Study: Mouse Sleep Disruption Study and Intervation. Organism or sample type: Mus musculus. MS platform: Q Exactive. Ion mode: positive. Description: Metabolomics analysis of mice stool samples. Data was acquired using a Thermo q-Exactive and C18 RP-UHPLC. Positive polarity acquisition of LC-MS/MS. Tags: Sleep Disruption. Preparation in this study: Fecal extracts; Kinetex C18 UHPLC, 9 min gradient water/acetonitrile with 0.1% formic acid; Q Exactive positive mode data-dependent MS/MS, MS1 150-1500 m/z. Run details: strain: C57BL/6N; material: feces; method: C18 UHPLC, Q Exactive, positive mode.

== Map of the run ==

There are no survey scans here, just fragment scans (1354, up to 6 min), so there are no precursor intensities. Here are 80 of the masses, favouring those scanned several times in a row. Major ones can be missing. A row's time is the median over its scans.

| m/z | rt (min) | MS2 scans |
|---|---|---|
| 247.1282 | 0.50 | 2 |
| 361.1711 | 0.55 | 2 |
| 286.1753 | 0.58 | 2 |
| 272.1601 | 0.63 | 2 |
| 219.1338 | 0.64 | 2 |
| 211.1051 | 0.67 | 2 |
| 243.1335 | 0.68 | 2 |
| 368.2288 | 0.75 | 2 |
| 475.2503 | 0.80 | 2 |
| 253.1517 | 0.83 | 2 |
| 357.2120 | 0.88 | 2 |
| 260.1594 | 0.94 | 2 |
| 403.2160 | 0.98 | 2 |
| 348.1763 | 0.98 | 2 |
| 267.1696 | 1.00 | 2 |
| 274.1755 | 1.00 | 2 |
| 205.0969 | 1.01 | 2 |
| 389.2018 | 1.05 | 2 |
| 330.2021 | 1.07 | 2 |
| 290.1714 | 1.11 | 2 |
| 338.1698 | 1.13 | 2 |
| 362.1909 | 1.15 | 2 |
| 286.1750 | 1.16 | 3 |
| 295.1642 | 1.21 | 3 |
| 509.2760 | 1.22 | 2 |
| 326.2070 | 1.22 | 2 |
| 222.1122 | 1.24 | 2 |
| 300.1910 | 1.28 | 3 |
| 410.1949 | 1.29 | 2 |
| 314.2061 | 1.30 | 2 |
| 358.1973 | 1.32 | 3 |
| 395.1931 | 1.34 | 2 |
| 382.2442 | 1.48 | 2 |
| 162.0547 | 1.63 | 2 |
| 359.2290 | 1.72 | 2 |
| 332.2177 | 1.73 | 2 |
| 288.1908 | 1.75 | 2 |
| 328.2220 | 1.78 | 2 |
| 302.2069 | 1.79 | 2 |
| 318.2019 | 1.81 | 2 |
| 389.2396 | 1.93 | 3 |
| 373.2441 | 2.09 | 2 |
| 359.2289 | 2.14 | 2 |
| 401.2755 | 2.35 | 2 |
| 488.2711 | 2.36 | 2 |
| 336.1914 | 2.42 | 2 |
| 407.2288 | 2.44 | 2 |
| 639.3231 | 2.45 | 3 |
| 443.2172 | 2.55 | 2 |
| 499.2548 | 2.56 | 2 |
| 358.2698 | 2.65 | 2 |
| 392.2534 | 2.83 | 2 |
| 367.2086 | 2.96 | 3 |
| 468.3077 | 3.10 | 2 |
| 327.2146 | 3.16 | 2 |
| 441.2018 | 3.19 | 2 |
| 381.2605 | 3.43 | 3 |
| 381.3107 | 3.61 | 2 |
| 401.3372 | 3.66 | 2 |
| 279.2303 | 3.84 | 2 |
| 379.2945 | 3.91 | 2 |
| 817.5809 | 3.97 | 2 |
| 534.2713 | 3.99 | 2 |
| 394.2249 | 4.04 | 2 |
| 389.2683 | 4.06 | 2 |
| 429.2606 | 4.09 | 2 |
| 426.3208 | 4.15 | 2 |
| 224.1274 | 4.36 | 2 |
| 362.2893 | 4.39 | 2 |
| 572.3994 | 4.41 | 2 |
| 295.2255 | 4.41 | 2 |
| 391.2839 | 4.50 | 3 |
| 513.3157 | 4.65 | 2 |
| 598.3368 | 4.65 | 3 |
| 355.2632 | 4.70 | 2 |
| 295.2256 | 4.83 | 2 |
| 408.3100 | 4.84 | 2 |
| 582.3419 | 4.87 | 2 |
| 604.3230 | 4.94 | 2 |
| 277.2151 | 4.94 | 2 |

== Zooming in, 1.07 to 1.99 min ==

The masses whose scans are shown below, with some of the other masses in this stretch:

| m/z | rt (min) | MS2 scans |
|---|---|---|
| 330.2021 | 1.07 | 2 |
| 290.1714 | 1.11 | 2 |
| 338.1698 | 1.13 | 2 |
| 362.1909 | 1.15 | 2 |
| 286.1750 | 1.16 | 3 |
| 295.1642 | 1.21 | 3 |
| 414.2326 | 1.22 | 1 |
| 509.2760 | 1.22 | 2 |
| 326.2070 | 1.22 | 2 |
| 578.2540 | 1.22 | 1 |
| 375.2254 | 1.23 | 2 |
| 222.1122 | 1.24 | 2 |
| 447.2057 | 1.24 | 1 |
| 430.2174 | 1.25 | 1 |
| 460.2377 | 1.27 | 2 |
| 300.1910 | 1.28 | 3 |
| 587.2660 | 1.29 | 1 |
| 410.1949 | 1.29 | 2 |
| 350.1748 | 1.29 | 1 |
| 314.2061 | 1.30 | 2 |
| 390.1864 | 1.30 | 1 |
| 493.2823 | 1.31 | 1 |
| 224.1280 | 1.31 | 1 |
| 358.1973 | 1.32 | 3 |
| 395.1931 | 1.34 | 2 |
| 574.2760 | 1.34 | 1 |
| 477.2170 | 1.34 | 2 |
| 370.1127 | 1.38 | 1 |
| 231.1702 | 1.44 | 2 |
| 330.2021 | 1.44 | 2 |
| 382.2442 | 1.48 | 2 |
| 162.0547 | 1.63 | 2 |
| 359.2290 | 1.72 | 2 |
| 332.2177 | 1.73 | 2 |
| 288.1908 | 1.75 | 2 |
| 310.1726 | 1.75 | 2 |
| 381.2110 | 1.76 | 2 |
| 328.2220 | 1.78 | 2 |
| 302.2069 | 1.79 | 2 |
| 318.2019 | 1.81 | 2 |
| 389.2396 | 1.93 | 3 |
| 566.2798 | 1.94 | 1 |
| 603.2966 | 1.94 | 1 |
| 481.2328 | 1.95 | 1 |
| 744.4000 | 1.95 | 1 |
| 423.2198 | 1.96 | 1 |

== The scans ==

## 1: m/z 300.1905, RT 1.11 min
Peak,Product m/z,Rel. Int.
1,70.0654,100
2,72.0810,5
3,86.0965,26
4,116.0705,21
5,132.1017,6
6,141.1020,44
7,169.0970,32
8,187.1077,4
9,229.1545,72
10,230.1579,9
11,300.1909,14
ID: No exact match. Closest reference: diprotin A, CCC(C)C(N)C(=O)N1CCCC1C(=O)NC(C(=O)O)C(C)CC ([M+H]+ 342.2387), shifted by -42.0470 (-C3H6). That gives C14H25N3O4 ([M+H]+). Treat the relationship as a lead only.
Peaks: m/z 70.0654 C4H8N+; m/z 72.0810 C4H10N+; m/z 86.0965 C5H12N+; m/z 116.0705 C5H10NO2+; m/z 132.1017 C6H14NO2+; m/z 141.1020 C7H13N2O+; m/z 169.0970 C8H13N2O2+; m/z 187.1077 C8H15N2O3+; m/z 229.1545 C11H21N2O3+ loss of C3H5NO; m/z 300.1909 C14H26N3O4+ (precursor)

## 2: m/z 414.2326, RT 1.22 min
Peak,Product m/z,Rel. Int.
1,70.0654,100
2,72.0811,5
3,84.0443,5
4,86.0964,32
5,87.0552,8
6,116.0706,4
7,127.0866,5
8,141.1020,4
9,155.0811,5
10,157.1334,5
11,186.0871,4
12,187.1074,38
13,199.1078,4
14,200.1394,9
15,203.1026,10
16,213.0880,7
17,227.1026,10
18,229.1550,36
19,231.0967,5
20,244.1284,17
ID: Best ion formula, uncertain: C18H32N5O6+. Estimated probability 0.56.
Peaks: m/z 70.0654 C4H8N+; m/z 72.0811 C4H10N+; m/z 84.0443 C4H6NO+; m/z 86.0964 C5H12N+; m/z 87.0552 C3H7N2O+; m/z 116.0706 C5H10NO2+; m/z 127.0866 C6H11N2O+; m/z 141.1020 C7H13N2O+; m/z 155.0811 C7H11N2O2+; m/z 157.1334 C8H17N2O+; m/z 186.0871 C7H12N3O3+; m/z 187.1074 C8H15N2O3+; m/z 199.1078 C9H15N2O3+; m/z 200.1394 C9H18N3O2+; m/z 203.1026 C8H15N2O4+; m/z 213.0880 C9H13N2O4+; m/z 227.1026 C10H15N2O4+; m/z 229.1550 C11H21N2O3+; m/z 231.0967 C9H15N2O5+; m/z 244.1284 C10H18N3O4+

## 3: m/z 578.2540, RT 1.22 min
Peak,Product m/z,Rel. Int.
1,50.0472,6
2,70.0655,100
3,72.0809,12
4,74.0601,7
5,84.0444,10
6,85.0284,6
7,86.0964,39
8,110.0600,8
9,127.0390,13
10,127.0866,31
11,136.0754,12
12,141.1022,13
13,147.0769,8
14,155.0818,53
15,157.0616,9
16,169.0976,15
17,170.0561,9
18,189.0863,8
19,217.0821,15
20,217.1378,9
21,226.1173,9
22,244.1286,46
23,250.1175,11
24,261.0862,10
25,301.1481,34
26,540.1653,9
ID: By mass alone: 127.0390 C6H7O3+, 86.0964 C5H12N+, 85.0284 C4H5O2+, 84.0444 C4H6NO+, 74.0601 C3H8NO+, 72.0809 C4H10N+, 70.0655 C4H8N+. Commonly read as 86.0964 (leucine or isoleucine immonium), 70.0655 (proline immonium), though other structures fit. No confident formula. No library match.

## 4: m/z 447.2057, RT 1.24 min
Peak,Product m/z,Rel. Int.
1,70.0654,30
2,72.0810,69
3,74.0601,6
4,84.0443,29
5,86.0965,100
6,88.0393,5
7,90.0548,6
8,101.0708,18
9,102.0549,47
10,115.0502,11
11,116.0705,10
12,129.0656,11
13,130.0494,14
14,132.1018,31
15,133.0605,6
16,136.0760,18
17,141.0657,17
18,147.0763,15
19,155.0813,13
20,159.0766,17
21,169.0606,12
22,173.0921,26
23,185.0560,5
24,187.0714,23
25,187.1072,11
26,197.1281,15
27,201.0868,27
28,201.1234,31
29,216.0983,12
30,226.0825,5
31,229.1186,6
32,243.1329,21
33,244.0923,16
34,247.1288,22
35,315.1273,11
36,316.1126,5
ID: Ion C18H31N4O9+, likely [M+H]+ of C18H30N4O9; structure open. Estimated probability 0.78.
Peaks: m/z 70.0654 C4H8N+; m/z 72.0810 C4H10N+; m/z 74.0601 C3H8NO+; m/z 84.0443 C4H6NO+; m/z 86.0965 C5H12N+; m/z 88.0393 C3H6NO2+; m/z 90.0548 C3H8NO2+; m/z 101.0708 C4H9N2O+; m/z 102.0549 C4H8NO2+; m/z 115.0502 C4H7N2O2+; m/z 116.0705 C5H10NO2+; m/z 129.0656 C5H9N2O2+; m/z 130.0494 C5H8NO3+; m/z 132.1018 C6H14NO2+; m/z 133.0605 C4H9N2O3+; m/z 136.0760 C8H10NO+; m/z 141.0657 C6H9N2O2+; m/z 147.0763 C5H11N2O3+; m/z 155.0813 C7H11N2O2+; m/z 159.0766 C6H11N2O3+; m/z 169.0606 C7H9N2O3+; m/z 173.0921 C7H13N2O3+; m/z 185.0560 C7H9N2O4+; m/z 187.0714 C7H11N2O4+; m/z 187.1072 C8H15N2O3+; m/z 197.1281 C10H17N2O2+; m/z 201.0868 C8H13N2O4+; m/z 201.1234 C9H17N2O3+; m/z 216.0983 C8H14N3O4+; m/z 226.0825 C9H12N3O4+; m/z 229.1186 C10H17N2O4+; m/z 243.1329 C11H19N2O4+; m/z 244.0923 C9H14N3O5+; m/z 247.1288 C10H19N2O5+; m/z 316.1126 C12H18N3O7+

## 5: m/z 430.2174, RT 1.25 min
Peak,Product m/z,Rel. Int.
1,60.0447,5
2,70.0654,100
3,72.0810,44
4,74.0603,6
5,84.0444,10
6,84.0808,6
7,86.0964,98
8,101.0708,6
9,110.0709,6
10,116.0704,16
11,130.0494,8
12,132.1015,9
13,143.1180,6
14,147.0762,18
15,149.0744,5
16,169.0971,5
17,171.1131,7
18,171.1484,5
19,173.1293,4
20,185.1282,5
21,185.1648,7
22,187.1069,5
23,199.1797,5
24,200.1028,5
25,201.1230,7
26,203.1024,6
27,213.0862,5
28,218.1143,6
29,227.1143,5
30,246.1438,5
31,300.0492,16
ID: By mass alone: 147.0762 C5H11N2O3+, 143.1180 C7H15N2O+, 130.0494 C5H8NO3+, 116.0704 C5H10NO2+, 110.0709 C5H8N3+, 101.0708 C4H9N2O+, 86.0964 C5H12N+, 84.0808 C5H10N+, 84.0444 C4H6NO+, 74.0603 C3H8NO+, 72.0810 C4H10N+, 70.0654 C4H8N+. Commonly read as 86.0964 (leucine or isoleucine immonium), 70.0654 (proline immonium), though other structures fit. Candidate ion formulas, none certain: C19H32N3O8+, score 0.18. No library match.

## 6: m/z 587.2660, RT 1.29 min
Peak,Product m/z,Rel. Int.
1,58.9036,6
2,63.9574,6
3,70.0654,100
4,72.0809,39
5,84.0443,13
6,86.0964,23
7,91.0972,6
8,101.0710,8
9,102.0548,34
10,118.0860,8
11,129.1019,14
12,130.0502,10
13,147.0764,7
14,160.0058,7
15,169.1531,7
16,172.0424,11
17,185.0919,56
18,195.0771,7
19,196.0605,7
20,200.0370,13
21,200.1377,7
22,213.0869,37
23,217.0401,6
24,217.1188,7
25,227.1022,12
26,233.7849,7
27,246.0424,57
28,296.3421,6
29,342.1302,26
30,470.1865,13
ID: Best ion formula, uncertain: C24H39N6O11+. Estimated probability 0.53.
Peaks: m/z 70.0654 C4H8N+; m/z 72.0809 C4H10N+; m/z 84.0443 C4H6NO+; m/z 86.0964 C5H12N+; m/z 101.0710 C4H9N2O+; m/z 102.0548 C4H8NO2+; m/z 118.0860 C5H12NO2+; m/z 129.1019 C6H13N2O+; m/z 130.0502 C5H8NO3+; m/z 147.0764 C5H11N2O3+; m/z 185.0919 C8H13N2O3+; m/z 195.0771 C9H11N2O3+; m/z 227.1022 C10H15N2O4+; m/z 342.1302 C14H20N3O7+; m/z 470.1865 C19H28N5O9+
Chance of each structure for C24H38N6O11 [M+H]+: CCC(C)C(NC(=O)C(N)CC(=O)O)C(=O)N1CCCC1C(=O)NC(CCC(=O)O)C(=O)NC(CC(N)=O)C(=O)O 0.09; CCC(C)C(NC(=O)C(CC(N)=O)NC(=O)C(CC(=O)O)NC(=O)C1CCCN1C(=O)C(N)CCC(=O)O)C(=O)O (in silico) 0.05; other 0.86

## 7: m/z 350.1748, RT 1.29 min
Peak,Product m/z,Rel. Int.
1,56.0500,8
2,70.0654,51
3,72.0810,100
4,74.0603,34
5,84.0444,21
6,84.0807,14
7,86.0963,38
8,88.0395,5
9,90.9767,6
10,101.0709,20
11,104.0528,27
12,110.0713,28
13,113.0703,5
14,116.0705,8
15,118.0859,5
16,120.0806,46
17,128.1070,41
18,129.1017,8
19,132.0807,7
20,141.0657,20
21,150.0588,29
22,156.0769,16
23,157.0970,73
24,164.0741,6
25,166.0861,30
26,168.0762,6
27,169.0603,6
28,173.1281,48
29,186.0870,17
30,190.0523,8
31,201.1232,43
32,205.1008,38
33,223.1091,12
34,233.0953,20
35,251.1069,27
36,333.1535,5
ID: [M+H]+ of C14H27N3O5S; a weak lead is Thr-Met-Val, CSCCC(NC(=O)C(N)C(C)O)C(=O)NC(C(=O)O)C(C)C or something close to it. Estimated probability 0.51.
Peaks: m/z 56.0500 C3H6N+; m/z 70.0654 C4H8N+; m/z 72.0810 C4H10N+; m/z 74.0603 C3H8NO+; m/z 84.0444 C4H6NO+; m/z 84.0807 C5H10N+; m/z 86.0963 C5H12N+; m/z 88.0395 C3H6NO2+; m/z 101.0709 C4H9N2O+; m/z 104.0528 C4H10NS+; m/z 110.0713 C5H8N3+; m/z 113.0703 C5H9N2O+; m/z 116.0705 C5H10NO2+; m/z 118.0859 C5H12NO2+; m/z 120.0806 C8H10N+; m/z 128.1070 C7H14NO+; m/z 129.1017 C6H13N2O+; m/z 132.0807 C9H10N+; m/z 141.0657 C6H9N2O2+; m/z 150.0588 C5H12NO2S+; m/z 156.0769 C6H10N3O2+; m/z 157.0970 C7H13N2O2+; m/z 164.0741 C6H14NO2S+; m/z 166.0861 C9H12NO2+; m/z 168.0762 C7H10N3O2+; m/z 169.0603 C7H9N2O3+; m/z 173.1281 C8H17N2O2+; m/z 186.0870 C7H12N3O3+; m/z 201.1232 C9H17N2O3+; m/z 205.1008 C8H17N2O2S+; m/z 233.0953 C9H17N2O3S+; m/z 251.1069 C9H19N2O4S+ loss of C5H9NO
Chance of each structure for C14H27N3O5S [M+H]+: Thr-Met-Val, CSCCC(NC(=O)C(N)C(C)O)C(=O)NC(C(=O)O)C(C)C 0.32; other 0.68

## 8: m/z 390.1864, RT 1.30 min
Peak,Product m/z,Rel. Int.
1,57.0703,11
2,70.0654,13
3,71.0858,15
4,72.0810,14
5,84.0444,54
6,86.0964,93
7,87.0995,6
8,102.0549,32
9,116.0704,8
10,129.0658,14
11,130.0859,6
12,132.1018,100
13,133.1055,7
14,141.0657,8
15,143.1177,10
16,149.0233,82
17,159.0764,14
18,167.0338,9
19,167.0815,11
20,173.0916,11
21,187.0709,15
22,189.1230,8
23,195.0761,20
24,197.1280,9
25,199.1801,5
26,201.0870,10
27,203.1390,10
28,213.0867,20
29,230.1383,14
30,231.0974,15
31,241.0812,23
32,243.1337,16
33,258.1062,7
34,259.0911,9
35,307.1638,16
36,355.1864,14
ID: [M+H]+ of C16H27N3O8; a weak lead is Glu-Glu-Leu, CC(C)CC(NC(=O)C(CCC(=O)O)NC(=O)C(N)CCC(=O)O)C(=O)O or something close to it. Estimated probability 0.51. Class: Polypeptides.
Peaks: m/z 57.0703 C4H9+; m/z 70.0654 C4H8N+; m/z 71.0858 C5H11+; m/z 72.0810 C4H10N+; m/z 84.0444 C4H6NO+; m/z 86.0964 C5H12N+; m/z 102.0549 C4H8NO2+; m/z 116.0704 C5H10NO2+; m/z 129.0658 C5H9N2O2+; m/z 130.0859 C6H12NO2+; m/z 132.1018 C6H14NO2+; m/z 141.0657 C6H9N2O2+; m/z 143.1177 C7H15N2O+; m/z 149.0233 C8H5O3+; m/z 159.0764 C6H11N2O3+; m/z 167.0338 C8H7O4+; m/z 167.0815 C8H11N2O2+; m/z 173.0916 C7H13N2O3+; m/z 187.0709 C7H11N2O4+; m/z 189.1230 C8H17N2O3+; m/z 195.0761 C9H11N2O3+; m/z 197.1280 C10H17N2O2+; m/z 199.1801 C11H23N2O+; m/z 201.0870 C8H13N2O4+; m/z 203.1390 C9H19N2O3+; m/z 213.0867 C9H13N2O4+; m/z 230.1383 C11H20NO4+; m/z 231.0974 C9H15N2O5+; m/z 241.0812 C10H13N2O5+; m/z 243.1337 C11H19N2O4+; m/z 259.0911 C10H15N2O6+
Chance of each structure for C16H27N3O8 [M+H]+: Glu-Glu-Leu, CC(C)CC(NC(=O)C(CCC(=O)O)NC(=O)C(N)CCC(=O)O)C(=O)O 0.34; Glu-Glu-Ile, CCC(C)C(NC(=O)C(CCC(=O)O)NC(=O)C(N)CCC(=O)O)C(=O)O 0.10; other 0.56

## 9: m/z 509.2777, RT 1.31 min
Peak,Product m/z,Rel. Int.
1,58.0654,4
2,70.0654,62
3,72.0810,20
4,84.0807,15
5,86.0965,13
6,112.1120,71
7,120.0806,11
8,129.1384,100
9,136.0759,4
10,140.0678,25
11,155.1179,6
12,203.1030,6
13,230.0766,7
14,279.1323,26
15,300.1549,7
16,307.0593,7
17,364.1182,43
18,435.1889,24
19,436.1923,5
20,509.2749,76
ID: Best ion formula, uncertain: C28H37N4O5+. A better scan would help confirm this. Estimated probability 0.71.
Peaks: m/z 58.0654 C3H8N+; m/z 70.0654 C4H8N+; m/z 72.0810 C4H10N+; m/z 84.0807 C5H10N+; m/z 86.0965 C5H12N+; m/z 112.1120 C7H14N+; m/z 120.0806 C8H10N+; m/z 129.1384 C7H17N2+; m/z 136.0759 C8H10NO+; m/z 155.1179 C8H15N2O+; m/z 203.1030 C8H15N2O4+; m/z 230.0766 C8H12N3O5+; m/z 279.1323 C14H19N2O4+; m/z 300.1549 C13H22N3O5+; m/z 307.0593 C18H11O5+; m/z 364.1182 C21H18NO5+; m/z 435.1889 C25H27N2O5+ loss of C3H10N2; m/z 509.2749 C28H37N4O5+ (precursor)

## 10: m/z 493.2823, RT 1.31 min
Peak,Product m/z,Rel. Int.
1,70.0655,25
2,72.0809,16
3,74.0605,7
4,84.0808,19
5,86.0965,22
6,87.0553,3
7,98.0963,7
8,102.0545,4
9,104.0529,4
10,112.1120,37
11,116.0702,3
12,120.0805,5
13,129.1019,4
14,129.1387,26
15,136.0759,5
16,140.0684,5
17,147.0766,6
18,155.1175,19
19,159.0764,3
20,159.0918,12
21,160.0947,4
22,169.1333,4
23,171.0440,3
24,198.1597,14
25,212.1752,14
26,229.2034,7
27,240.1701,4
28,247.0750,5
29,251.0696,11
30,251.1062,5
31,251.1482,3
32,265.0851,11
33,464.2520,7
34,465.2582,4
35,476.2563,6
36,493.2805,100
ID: Ion C28H37N4O4+, likely [M+H]+ of C28H36N4O4; structure open. A better scan would help confirm this. Estimated probability 0.75.
Peaks: m/z 70.0655 C4H8N+; m/z 72.0809 C4H10N+; m/z 74.0605 C3H8NO+; m/z 84.0808 C5H10N+; m/z 86.0965 C5H12N+; m/z 87.0553 C3H7N2O+; m/z 98.0963 C6H12N+; m/z 102.0545 C4H8NO2+; m/z 112.1120 C7H14N+; m/z 116.0702 C5H10NO2+; m/z 120.0805 C8H10N+; m/z 129.1019 C6H13N2O+; m/z 129.1387 C7H17N2+; m/z 136.0759 C8H10NO+; m/z 140.0684 C5H8N4O+•; m/z 147.0766 C5H11N2O3+; m/z 155.1175 C8H15N2O+; m/z 159.0764 C6H11N2O3+; m/z 159.0918 C10H11N2+; m/z 169.1333 C9H17N2O+; m/z 171.0440 C11H7O2+; m/z 198.1597 C10H20N3O+; m/z 212.1752 C11H22N3O+; m/z 240.1701 C12H22N3O2+; m/z 247.0750 C17H11O2+; m/z 251.0696 C16H11O3+; m/z 251.1062 C17H15O2+; m/z 265.0851 C17H13O3+; m/z 464.2520 C27H34N3O4+ loss of CH3N; m/z 476.2563 C28H34N3O4+ loss of NH3; m/z 493.2805 C28H37N4O4+ (precursor)
Chance of each structure for C28H36N4O4 [M+H]+: O=C1C2c3cc(ccc3OC2c2ccc(O)cc2)C2CC(O)=NCCCN1CCCCNCCCN2 0.30; O=C1CC2NCCCNCCCCN(CCCN1)C(=O)C=Cc1ccc(O)c(c1)Oc1ccc2cc1 0.07; O=C1CC2NCCCNCCCCN(CCCN1)C(=O)C1c3c(cccc32)OC1c1ccc(O)cc1 0.04; other 0.59

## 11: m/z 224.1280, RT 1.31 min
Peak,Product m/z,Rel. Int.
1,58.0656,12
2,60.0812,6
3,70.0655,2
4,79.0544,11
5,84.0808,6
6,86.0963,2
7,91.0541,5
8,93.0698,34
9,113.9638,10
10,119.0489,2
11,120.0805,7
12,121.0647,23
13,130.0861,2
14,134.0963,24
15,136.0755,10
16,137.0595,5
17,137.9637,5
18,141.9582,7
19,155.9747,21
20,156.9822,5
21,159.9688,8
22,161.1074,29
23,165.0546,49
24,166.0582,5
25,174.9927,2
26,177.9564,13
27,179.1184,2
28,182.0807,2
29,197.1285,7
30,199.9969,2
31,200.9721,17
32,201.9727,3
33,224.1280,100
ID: Composition C12H18NO3+; not identified further. A better scan would help confirm this. Estimated probability 0.98.
Peaks: m/z 58.0656 C3H8N+; m/z 60.0812 C3H10N+; m/z 70.0655 C4H8N+; m/z 79.0544 C6H7+; m/z 84.0808 C5H10N+; m/z 86.0963 C5H12N+; m/z 91.0541 C7H7+; m/z 93.0698 C7H9+; m/z 119.0489 C8H7O+; m/z 120.0805 C8H10N+; m/z 121.0647 C8H9O+; m/z 130.0861 C6H12NO2+ loss of C6H6O; m/z 134.0963 C9H12N+ loss of C3H6O3; m/z 136.0755 C8H10NO+ loss of C4H8O2; m/z 137.0595 C8H9O2+ loss of C4H9NO; m/z 165.0546 C9H9O3+ loss of C3H9N; m/z 182.0807 C9H12NO3+ loss of C3H6; m/z 224.1280 C12H18NO3+ (precursor)

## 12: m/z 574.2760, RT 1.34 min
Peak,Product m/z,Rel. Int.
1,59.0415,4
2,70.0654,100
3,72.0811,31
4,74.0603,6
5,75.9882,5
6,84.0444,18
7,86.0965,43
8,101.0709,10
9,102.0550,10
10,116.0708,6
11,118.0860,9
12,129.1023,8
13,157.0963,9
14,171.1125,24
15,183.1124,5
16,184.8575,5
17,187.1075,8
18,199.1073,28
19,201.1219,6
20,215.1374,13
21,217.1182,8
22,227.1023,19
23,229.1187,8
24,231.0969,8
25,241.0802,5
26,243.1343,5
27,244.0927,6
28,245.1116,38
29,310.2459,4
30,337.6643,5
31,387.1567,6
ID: By mass alone: 129.1023 C6H13N2O+, 118.0860 C5H12NO2+, 116.0708 C5H10NO2+, 102.0550 C4H8NO2+, 101.0709 C4H9N2O+, 86.0965 C5H12N+, 84.0444 C4H6NO+, 74.0603 C3H8NO+, 72.0811 C4H10N+, 70.0654 C4H8N+. Commonly read as 86.0965 (leucine or isoleucine immonium), 84.0444 (glutamate or glutamine fragment), 70.0654 (proline immonium), though other structures fit. No confident formula. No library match.

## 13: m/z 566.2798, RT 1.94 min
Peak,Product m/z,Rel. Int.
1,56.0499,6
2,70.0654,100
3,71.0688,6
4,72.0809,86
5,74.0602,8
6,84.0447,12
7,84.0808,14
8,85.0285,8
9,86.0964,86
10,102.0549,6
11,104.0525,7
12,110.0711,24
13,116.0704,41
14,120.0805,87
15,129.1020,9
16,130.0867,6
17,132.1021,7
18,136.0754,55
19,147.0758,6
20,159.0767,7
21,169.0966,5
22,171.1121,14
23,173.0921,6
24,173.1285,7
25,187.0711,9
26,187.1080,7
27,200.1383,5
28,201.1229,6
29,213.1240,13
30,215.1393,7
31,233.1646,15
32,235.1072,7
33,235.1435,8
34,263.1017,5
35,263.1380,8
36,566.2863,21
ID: By mass alone: 147.0758 C5H11N2O3+, 132.1021 C6H14NO2+, 130.0867 C6H12NO2+, 120.0805 C8H10N+, 116.0704 C5H10NO2+, 102.0549 C4H8NO2+, 86.0964 C5H12N+, 85.0285 C4H5O2+, 84.0808 C5H10N+, 84.0447 C4H6NO+, 74.0602 C3H8NO+, 72.0809 C4H10N+, 70.0654 C4H8N+, 56.0499 C3H6N+. Commonly read as 120.0805 (phenylalanine immonium), 86.0964 (leucine or isoleucine immonium), 70.0654 (proline immonium), though other structures fit. No confident formula. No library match.

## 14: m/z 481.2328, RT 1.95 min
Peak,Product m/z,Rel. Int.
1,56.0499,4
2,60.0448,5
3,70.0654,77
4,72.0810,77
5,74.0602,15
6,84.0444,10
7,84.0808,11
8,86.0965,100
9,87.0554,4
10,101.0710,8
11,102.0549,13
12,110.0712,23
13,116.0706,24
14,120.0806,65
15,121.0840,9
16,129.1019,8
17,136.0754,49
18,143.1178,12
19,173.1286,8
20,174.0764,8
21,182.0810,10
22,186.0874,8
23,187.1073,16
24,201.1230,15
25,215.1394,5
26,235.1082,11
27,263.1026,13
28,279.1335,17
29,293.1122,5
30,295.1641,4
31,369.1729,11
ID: By mass alone: 120.0806 C8H10N+, 116.0706 C5H10NO2+, 102.0549 C4H8NO2+, 101.0710 C4H9N2O+, 86.0965 C5H12N+, 84.0808 C5H10N+, 84.0444 C4H6NO+, 74.0602 C3H8NO+, 72.0810 C4H10N+, 70.0654 C4H8N+, 60.0448 C2H6NO+. Commonly read as 120.0806 (phenylalanine immonium), 86.0965 (leucine or isoleucine immonium), 70.0654 (proline immonium), though other structures fit. Candidate ion formulas, none certain: C27H33N2O6+, score 0.49. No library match.

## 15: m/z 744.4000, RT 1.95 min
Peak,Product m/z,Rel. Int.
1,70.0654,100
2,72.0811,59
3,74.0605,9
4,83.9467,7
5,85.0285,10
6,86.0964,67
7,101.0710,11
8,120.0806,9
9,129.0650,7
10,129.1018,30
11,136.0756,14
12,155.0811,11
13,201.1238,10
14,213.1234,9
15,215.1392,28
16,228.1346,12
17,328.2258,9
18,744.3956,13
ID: By mass alone: 129.0650 C5H9N2O2+, 120.0806 C8H10N+, 101.0710 C4H9N2O+, 86.0964 C5H12N+, 85.0285 C4H5O2+, 74.0605 C3H8NO+, 72.0811 C4H10N+, 70.0654 C4H8N+. Commonly read as 86.0964 (leucine or isoleucine immonium), 70.0654 (proline immonium), though other structures fit. No confident formula. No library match.

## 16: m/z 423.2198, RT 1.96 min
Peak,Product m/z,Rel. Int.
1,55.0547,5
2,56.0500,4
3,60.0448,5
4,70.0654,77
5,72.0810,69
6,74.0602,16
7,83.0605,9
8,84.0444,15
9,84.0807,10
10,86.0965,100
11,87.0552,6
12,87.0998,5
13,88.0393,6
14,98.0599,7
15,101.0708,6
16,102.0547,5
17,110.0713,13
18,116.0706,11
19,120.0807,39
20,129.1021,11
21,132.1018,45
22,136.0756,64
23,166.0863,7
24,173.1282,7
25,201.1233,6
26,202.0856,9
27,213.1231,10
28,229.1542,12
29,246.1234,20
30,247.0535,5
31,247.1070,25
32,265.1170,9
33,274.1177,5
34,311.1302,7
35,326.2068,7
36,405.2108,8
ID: [M+H]+ of C20H30N4O6; a weak lead is Gln-Leu-Tyr, CC(C)CC(NC(=O)C(N)CCC(N)=O)C(=O)NC(Cc1ccc(O)cc1)C(=O)O or something close to it. Estimated probability 0.52.
Peaks: m/z 55.0547 C4H7+; m/z 56.0500 C3H6N+; m/z 60.0448 C2H6NO+; m/z 70.0654 C4H8N+; m/z 72.0810 C4H10N+; m/z 74.0602 C3H8NO+; m/z 83.0605 C4H7N2+; m/z 84.0444 C4H6NO+; m/z 84.0807 C5H10N+; m/z 86.0965 C5H12N+; m/z 87.0552 C3H7N2O+; m/z 88.0393 C3H6NO2+; m/z 98.0599 C5H8NO+; m/z 101.0708 C4H9N2O+; m/z 102.0547 C4H8NO2+; m/z 110.0713 C5H8N3+; m/z 116.0706 C5H10NO2+; m/z 120.0807 C8H10N+; m/z 129.1021 C6H13N2O+; m/z 132.1018 C6H14NO2+; m/z 136.0756 C8H10NO+; m/z 166.0863 C9H12NO2+; m/z 173.1282 C8H17N2O2+; m/z 201.1233 C9H17N2O3+; m/z 202.0856 C12H12NO2+; m/z 213.1231 C10H17N2O3+; m/z 229.1542 C11H21N2O3+; m/z 246.1234 C13H16N3O2+; m/z 247.1070 C13H15N2O3+; m/z 265.1170 C13H17N2O4+; m/z 274.1177 C14H16N3O3+; m/z 326.2068 C16H28N3O4+ loss of C4H3NO2; m/z 405.2108 C20H29N4O5+ loss of H2O

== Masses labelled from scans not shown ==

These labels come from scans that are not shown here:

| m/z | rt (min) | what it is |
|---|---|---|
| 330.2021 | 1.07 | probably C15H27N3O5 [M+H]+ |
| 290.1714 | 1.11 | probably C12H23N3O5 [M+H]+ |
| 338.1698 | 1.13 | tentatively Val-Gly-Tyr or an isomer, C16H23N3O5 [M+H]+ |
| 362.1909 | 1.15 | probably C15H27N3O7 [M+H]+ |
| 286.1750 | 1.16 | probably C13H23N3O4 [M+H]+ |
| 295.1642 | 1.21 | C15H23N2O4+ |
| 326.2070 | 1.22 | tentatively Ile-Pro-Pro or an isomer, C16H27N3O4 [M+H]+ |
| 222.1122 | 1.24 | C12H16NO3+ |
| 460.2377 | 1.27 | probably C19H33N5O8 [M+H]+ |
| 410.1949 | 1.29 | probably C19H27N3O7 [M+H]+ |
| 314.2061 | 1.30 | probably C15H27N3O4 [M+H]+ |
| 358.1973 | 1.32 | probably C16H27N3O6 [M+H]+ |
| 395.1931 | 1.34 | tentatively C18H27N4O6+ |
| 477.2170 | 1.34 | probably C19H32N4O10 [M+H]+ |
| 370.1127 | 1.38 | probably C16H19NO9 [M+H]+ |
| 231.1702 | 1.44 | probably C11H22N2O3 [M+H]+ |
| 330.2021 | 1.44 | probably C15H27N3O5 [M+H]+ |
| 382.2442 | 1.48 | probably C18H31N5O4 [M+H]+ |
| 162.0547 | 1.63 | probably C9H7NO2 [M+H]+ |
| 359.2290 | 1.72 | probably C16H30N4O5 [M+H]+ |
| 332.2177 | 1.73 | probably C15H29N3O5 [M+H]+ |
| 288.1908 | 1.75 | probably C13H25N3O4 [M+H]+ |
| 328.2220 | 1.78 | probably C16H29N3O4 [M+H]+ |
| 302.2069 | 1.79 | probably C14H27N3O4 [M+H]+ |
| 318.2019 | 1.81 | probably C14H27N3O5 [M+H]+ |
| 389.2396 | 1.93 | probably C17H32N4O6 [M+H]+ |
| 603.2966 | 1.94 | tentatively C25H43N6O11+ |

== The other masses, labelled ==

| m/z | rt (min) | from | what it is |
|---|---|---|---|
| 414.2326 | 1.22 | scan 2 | tentatively C18H32N5O6+ |
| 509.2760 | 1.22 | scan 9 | tentatively C28H37N4O5+ |
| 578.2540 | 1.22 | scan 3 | not assigned |
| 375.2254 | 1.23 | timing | probably [M+NH4]+ of the molecule that gives 358.1973 (C16H27N3O6) |
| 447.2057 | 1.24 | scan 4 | probably C18H30N4O9 [M+H]+ |
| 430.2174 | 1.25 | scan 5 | not assigned |
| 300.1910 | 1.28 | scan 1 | probably C14H25N3O4 [M+H]+ |
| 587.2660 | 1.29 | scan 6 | tentatively C24H39N6O11+ |
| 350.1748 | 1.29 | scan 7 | tentatively Thr-Met-Val or an isomer, C14H27N3O5S [M+H]+ |
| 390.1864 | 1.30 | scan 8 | tentatively Glu-Glu-Leu or an isomer, C16H27N3O8 [M+H]+ |
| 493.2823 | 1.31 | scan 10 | probably C28H36N4O4 [M+H]+ |
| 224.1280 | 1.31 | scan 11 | probably C12H18NO3+ |
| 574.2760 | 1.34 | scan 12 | not assigned |
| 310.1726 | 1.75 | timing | probably [M+Na]+ of the molecule that gives 288.1908 (C13H25N3O4) |
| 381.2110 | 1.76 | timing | probably [M+Na]+ of the molecule that gives 359.2290 (C16H30N4O5) |
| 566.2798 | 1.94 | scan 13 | not assigned |
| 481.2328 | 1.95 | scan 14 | not assigned |
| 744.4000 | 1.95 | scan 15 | not assigned |
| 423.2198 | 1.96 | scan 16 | tentatively Gln-Leu-Tyr or an isomer, C20H30N4O6 [M+H]+ |

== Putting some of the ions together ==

- At 1.32 min, 2 masses probably come from one molecule, C16H27N3O6: 358.1973 [M+H]+ and 375.2254 [M+NH4]+.
- At 1.72 min, 2 masses probably come from one molecule, C16H30N4O5: 359.2290 [M+H]+ and 381.2110 [M+Na]+.
- At 1.75 min, 2 masses probably come from one molecule, C13H25N3O4: 288.1908 [M+H]+ and 310.1726 [M+Na]+.